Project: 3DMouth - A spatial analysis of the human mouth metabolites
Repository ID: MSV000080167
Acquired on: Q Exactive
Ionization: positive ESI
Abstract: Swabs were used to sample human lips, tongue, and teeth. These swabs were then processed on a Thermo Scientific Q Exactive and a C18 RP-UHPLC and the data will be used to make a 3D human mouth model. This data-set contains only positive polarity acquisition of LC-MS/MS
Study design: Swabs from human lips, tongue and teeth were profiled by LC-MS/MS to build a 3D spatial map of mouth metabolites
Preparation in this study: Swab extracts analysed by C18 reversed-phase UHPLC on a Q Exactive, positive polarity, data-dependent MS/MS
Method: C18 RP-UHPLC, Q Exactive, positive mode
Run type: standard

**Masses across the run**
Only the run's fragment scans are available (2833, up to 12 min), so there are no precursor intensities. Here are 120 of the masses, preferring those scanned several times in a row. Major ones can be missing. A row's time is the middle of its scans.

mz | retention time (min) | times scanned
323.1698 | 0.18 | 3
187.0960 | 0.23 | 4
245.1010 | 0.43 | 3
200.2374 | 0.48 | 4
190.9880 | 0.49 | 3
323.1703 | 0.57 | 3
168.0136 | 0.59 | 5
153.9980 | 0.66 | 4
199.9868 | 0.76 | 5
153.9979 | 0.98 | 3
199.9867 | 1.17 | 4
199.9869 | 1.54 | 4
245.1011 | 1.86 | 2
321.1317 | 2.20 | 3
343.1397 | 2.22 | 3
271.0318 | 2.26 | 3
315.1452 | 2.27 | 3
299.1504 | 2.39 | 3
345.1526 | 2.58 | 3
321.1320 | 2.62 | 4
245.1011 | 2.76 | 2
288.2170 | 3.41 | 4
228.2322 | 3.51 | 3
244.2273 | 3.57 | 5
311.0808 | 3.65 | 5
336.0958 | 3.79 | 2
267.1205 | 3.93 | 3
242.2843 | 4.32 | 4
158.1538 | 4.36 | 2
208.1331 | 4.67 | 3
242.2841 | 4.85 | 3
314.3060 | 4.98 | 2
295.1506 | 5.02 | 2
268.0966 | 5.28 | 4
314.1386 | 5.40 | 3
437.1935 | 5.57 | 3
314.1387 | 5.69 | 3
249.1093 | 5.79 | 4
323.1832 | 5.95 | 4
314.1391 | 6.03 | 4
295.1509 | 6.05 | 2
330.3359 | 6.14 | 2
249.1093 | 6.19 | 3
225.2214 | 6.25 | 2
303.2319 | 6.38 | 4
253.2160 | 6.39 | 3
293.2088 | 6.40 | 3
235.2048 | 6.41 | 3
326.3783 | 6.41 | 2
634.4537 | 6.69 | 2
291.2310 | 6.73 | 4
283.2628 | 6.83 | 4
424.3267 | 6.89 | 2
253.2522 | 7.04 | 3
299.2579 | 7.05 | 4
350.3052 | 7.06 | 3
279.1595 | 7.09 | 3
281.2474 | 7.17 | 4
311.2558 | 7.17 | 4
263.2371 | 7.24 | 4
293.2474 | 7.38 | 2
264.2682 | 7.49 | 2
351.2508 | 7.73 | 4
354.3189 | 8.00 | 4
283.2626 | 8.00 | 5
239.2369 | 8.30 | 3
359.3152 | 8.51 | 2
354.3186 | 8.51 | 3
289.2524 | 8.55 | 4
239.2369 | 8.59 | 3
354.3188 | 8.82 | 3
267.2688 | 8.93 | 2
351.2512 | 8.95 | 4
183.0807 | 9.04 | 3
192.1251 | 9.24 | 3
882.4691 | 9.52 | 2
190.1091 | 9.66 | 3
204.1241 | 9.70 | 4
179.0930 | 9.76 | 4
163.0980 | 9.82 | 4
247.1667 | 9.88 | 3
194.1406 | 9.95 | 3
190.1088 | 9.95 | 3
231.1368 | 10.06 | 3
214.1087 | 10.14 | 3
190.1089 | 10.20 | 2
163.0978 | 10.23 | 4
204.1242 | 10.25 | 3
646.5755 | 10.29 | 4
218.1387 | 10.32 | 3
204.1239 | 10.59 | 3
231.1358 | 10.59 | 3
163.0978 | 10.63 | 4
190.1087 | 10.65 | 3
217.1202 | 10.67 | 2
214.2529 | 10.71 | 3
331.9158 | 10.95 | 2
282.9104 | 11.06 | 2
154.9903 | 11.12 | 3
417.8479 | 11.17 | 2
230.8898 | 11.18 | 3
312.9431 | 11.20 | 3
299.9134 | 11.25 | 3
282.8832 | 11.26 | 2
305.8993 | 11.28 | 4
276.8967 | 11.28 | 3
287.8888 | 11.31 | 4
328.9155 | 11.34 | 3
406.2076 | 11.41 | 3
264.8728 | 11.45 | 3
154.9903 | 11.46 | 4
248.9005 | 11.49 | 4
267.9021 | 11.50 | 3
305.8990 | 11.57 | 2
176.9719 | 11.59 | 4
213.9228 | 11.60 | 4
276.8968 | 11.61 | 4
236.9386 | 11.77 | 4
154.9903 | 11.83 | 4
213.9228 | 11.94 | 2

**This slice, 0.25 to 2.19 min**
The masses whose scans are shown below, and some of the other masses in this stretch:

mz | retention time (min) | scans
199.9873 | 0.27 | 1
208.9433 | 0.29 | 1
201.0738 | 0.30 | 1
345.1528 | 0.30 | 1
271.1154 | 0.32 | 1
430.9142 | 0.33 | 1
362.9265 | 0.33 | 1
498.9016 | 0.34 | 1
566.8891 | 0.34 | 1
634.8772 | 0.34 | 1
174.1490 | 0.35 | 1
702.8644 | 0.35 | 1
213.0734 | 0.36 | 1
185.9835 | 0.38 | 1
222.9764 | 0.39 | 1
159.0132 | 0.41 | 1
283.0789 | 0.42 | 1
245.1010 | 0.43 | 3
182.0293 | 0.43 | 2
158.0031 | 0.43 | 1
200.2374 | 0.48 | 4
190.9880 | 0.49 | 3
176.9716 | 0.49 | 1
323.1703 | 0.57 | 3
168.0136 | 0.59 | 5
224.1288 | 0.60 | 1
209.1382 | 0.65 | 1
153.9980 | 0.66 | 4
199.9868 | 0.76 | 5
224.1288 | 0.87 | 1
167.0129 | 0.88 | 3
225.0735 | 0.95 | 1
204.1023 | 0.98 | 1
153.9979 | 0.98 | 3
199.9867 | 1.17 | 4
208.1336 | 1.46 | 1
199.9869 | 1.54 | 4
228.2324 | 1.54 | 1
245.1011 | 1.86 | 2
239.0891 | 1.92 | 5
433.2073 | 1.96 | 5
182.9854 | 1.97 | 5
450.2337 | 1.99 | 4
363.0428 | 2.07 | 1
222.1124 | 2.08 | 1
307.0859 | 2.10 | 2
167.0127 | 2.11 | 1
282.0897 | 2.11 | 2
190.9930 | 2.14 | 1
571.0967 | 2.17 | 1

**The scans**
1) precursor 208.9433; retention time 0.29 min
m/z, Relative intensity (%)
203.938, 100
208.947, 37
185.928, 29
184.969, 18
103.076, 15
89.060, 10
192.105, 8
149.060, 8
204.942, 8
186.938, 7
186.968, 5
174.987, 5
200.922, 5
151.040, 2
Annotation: Likely inorganic or metal-containing ion.

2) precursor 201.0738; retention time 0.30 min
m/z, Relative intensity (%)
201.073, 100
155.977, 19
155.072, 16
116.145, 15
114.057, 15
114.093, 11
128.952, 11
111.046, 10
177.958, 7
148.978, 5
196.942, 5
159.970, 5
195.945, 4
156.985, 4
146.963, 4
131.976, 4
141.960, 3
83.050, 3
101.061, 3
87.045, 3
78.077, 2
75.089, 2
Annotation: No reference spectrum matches. No confident formula. Low-mass fragments fit 87.045 C4H7O2+.

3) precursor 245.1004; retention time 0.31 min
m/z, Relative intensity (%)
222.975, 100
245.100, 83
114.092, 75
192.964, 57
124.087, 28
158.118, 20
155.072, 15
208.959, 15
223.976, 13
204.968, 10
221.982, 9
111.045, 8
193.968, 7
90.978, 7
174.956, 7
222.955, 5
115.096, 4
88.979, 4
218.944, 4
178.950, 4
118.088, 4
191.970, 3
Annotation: Tentative composition C10H14N4NaO2+. A better scan would help confirm this.

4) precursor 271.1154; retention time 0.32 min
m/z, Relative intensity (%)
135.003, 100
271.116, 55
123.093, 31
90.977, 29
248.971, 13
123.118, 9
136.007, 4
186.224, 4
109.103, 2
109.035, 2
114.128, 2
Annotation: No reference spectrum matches. No confident formula.

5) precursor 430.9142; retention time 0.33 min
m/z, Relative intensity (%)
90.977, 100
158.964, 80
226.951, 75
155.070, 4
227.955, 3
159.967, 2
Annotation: Likely salt cluster ion.

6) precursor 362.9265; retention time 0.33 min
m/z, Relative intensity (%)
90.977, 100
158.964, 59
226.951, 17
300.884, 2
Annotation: Likely salt cluster ion.

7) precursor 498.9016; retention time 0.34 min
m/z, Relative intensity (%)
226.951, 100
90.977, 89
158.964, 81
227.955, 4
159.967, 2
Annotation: Likely salt cluster ion.

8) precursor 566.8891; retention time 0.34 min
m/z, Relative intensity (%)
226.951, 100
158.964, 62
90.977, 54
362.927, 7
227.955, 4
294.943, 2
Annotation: Likely salt cluster ion.

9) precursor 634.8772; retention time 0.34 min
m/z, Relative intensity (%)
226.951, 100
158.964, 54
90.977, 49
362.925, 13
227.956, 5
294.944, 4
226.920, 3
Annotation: Likely salt cluster ion.

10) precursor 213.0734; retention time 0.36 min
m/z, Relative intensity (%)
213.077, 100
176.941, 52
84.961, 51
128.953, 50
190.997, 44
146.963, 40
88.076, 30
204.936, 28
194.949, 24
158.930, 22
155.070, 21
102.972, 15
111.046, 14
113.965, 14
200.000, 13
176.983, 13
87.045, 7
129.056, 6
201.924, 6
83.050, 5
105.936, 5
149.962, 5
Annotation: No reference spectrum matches. No confident formula. Low-mass fragments fit 87.045 C4H7O2+, 83.050 C5H7O+.

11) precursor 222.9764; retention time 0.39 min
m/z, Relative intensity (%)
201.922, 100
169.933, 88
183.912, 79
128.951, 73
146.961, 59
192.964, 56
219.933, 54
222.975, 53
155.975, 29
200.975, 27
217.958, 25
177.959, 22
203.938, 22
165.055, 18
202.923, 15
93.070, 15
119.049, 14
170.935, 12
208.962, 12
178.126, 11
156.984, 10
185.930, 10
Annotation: Likely inorganic or metal-containing ion.

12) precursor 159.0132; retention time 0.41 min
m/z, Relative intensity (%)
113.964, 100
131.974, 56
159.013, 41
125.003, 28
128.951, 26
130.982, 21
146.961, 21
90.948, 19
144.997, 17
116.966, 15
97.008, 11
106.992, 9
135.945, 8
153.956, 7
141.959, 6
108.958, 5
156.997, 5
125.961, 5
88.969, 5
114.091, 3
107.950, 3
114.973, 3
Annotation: Likely inorganic or metal-containing ion.

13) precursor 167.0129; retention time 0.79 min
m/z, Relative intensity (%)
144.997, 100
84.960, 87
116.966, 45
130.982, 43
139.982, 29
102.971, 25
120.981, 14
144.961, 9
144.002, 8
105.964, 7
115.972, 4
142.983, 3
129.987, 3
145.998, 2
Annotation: Likely inorganic or metal-containing ion.

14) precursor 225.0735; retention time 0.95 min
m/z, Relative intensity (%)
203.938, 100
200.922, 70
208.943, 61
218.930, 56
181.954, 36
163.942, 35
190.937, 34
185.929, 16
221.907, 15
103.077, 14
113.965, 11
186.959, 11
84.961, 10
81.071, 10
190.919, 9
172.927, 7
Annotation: Tentative composition C9H14NaO5+. This ion alone may not settle the call. Much of the strong signal is not assigned to this ion.

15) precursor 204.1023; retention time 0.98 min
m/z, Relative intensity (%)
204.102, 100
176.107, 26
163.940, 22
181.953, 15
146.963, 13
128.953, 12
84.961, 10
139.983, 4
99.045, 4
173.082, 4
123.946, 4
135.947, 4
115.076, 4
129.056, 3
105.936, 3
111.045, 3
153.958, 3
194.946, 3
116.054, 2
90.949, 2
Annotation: Likely inorganic or metal-containing ion.

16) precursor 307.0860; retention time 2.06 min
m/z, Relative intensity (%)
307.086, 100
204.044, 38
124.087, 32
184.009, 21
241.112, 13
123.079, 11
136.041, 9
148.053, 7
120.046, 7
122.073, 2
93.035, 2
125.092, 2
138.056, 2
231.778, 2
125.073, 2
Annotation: [M+H]+ of C13H14N4O3S, probably Cc1cc(C)nc(NS(=O)(=O)c2ccc(NC=O)cc2)n1. Class: Benzene and substituted derivatives.
Ranked candidates for C13H14N4O3S [M+H]+: 0.73 Cc1cc(C)nc(NS(=O)(=O)c2ccc(NC=O)cc2)n1; 0.27 other
Annotated peaks: 93.035 C6H5O+; 120.046 C7H6NO+; 124.087 C6H10N3+; 125.073 C6H9N2O+; 136.041 C7H6NO2+; 138.056 C7H8NO2+; 204.044 C6H10N3O3S+; 307.086 precursor

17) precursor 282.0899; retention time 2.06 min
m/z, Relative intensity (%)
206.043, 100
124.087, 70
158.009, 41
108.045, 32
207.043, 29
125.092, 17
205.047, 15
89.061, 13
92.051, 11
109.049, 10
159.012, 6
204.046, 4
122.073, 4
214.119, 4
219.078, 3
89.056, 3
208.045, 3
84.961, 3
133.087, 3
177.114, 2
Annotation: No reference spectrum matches. No confident formula. Low-mass fragments fit 92.051 C6H6N+, 89.061 C4H9O2+.

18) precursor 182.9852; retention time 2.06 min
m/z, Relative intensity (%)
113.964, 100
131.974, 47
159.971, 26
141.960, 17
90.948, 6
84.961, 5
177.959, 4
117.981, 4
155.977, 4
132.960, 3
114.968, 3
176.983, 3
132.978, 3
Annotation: Likely inorganic or metal-containing ion.

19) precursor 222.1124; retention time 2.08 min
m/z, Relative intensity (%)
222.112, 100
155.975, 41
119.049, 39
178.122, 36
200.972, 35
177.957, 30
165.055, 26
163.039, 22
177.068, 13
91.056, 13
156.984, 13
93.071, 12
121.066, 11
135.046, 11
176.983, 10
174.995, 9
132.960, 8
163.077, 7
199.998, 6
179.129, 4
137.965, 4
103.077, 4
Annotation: Composition C12H16NO3+; not identified further.
Annotated peaks: 91.056 C7H7+; 93.071 C7H9+; 103.077 C5H11O2+; 119.049 C8H7O+; 121.066 C8H9O+; 135.046 C8H7O2+ (loss of C4H9NO); 163.039 C9H7O3+ (loss of C3H9N); 163.077 C10H11O2+ (loss of C2H5NO); 165.055 C9H9O3+ (loss of C3H7N); 178.122 C11H16NO+ (loss of CO2); 222.112 precursor

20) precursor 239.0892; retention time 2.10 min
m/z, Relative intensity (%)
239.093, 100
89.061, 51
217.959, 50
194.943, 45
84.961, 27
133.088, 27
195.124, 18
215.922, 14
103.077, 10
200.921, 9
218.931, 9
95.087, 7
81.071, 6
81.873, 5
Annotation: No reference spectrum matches. No confident formula. Low-mass fragments fit 103.077 C5H11O2+, 95.087 C7H11+, 89.061 C4H9O2+, 81.071 C6H9+. Commonly read as 89.061 (polyethylene glycol unit), though other structures fit.

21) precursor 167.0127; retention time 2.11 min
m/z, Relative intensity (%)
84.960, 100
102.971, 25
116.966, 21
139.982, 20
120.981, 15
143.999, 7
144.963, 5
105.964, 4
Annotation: Likely inorganic or metal-containing ion.

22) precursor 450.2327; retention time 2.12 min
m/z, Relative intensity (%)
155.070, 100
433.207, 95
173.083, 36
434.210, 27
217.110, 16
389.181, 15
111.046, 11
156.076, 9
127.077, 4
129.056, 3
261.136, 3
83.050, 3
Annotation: [M+NH4]+ of C20H32O10, probably 1,4,7,14,17,20-hexaoxacyclohexacosane-8,13,21,26-tetrone, O=C1CCCCC(=O)OCCOCCOC(=O)CCCCC(=O)OCCOCCO1. Class: Carboxylic acids and derivatives.
Ranked candidates for C20H32O10 [M+NH4]+: 0.74 1,4,7,14,17,20-hexaoxacyclohexacosane-8,13,21,26-tetrone, O=C1CCCCC(=O)OCCOCCOC(=O)CCCCC(=O)OCCOCCO1; 0.26 other
Annotated peaks: 111.046 C6H7O2+; 155.070 C8H11O3+; 173.083 C8H13O4+; 389.181 C18H29O9+ (loss of C2H7NO); 433.207 C20H33O10+ (loss of NH3)

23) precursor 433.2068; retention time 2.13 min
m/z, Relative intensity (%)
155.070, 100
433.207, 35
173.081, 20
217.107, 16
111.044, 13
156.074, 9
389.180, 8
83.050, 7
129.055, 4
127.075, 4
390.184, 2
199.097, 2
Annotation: [M+H]+ of C20H32O10; best candidate, uncertain: 1,4,7,14,17,20-hexaoxacyclohexacosane-8,13,21,26-tetrone, O=C1CCCCC(=O)OCCOCCOC(=O)CCCCC(=O)OCCOCCO1. Class: Carboxylic acids and derivatives.
Ranked candidates for C20H32O10 [M+H]+: 0.67 1,4,7,14,17,20-hexaoxacyclohexacosane-8,13,21,26-tetrone, O=C1CCCCC(=O)OCCOCCOC(=O)CCCCC(=O)OCCOCCO1; 0.33 other
Annotated peaks: 83.050 C5H7O+; 111.044 C6H7O2+; 127.075 C7H11O2+; 129.055 C6H9O3+; 155.070 C8H11O3+; 173.081 C8H13O4+; 217.107 C10H17O5+; 389.180 C18H29O9+ (loss of C2H4O); 433.207 precursor

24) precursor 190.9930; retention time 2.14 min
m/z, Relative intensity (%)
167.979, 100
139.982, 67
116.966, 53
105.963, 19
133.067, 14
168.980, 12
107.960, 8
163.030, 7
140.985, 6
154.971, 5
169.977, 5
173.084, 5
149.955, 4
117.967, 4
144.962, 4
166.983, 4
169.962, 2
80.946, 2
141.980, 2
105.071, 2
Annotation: Likely inorganic or metal-containing ion.

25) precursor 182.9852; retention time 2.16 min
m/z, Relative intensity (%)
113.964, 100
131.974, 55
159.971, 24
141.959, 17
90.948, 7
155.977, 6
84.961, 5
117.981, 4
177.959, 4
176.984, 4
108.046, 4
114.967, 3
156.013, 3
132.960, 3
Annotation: Likely inorganic or metal-containing ion.

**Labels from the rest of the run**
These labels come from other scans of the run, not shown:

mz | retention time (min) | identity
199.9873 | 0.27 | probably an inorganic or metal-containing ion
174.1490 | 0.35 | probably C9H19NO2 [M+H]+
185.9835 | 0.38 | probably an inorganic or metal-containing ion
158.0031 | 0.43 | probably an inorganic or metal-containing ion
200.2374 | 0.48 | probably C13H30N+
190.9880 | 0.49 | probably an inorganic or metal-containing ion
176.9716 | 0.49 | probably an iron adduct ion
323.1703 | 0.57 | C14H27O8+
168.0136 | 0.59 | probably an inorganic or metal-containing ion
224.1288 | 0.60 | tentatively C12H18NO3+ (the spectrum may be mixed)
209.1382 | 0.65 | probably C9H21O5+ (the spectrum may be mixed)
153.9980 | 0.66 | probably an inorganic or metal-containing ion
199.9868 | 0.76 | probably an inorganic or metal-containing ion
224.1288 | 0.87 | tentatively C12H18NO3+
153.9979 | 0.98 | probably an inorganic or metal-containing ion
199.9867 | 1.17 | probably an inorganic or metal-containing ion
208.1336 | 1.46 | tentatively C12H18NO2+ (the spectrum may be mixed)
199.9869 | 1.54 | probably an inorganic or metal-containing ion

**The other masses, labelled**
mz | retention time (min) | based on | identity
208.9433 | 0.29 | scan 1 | probably an inorganic or metal-containing ion
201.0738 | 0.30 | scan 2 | unassigned
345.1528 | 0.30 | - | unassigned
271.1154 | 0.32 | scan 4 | unassigned
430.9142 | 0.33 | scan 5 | probably a salt cluster ion
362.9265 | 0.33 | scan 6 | probably a salt cluster ion
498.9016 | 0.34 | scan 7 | probably a salt cluster ion
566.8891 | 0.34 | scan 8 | probably a salt cluster ion
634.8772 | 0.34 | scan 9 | probably a salt cluster ion
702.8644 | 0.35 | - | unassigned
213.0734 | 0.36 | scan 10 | unassigned
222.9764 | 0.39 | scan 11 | probably an inorganic or metal-containing ion
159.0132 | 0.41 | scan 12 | probably an inorganic or metal-containing ion
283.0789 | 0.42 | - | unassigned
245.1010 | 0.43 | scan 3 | tentatively C10H14N4NaO2+
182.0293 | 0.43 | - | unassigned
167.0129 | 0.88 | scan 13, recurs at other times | probably an inorganic or metal-containing ion (perhaps background, or a peak's tail)
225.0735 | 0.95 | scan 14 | tentatively C9H14NaO5+ (the spectrum may be mixed)
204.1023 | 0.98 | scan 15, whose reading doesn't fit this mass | unassigned
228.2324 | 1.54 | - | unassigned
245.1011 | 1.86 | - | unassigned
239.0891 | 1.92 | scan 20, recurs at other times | unassigned (perhaps background, or a peak's tail)
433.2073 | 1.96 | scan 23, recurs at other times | tentatively 1,4,7,14,17,20-hexaoxacyclohexacosane-8,13,21,26-tetrone, C20H32O10 [M+H]+, usually a lab contaminant (perhaps background, or a peak's tail)
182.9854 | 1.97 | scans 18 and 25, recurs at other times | probably an inorganic or metal-containing ion (perhaps background, or a peak's tail)
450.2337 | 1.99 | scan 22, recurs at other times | likely 1,4,7,14,17,20-hexaoxacyclohexacosane-8,13,21,26-tetrone, C20H32O10 [M+NH4]+, usually a lab contaminant (perhaps background, or a peak's tail)
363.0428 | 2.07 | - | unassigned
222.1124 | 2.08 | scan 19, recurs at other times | C12H16NO3+ (perhaps background, or a peak's tail)
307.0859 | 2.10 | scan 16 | likely Cc1cc(C)nc(NS(=O)(=O)c2ccc(NC=O)cc2)n1, C13H14N4O3S [M+H]+
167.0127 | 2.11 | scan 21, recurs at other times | probably an inorganic or metal-containing ion (perhaps background, or a peak's tail)
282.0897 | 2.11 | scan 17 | unassigned
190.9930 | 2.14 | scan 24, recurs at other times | probably an inorganic or metal-containing ion (perhaps background, or a peak's tail)
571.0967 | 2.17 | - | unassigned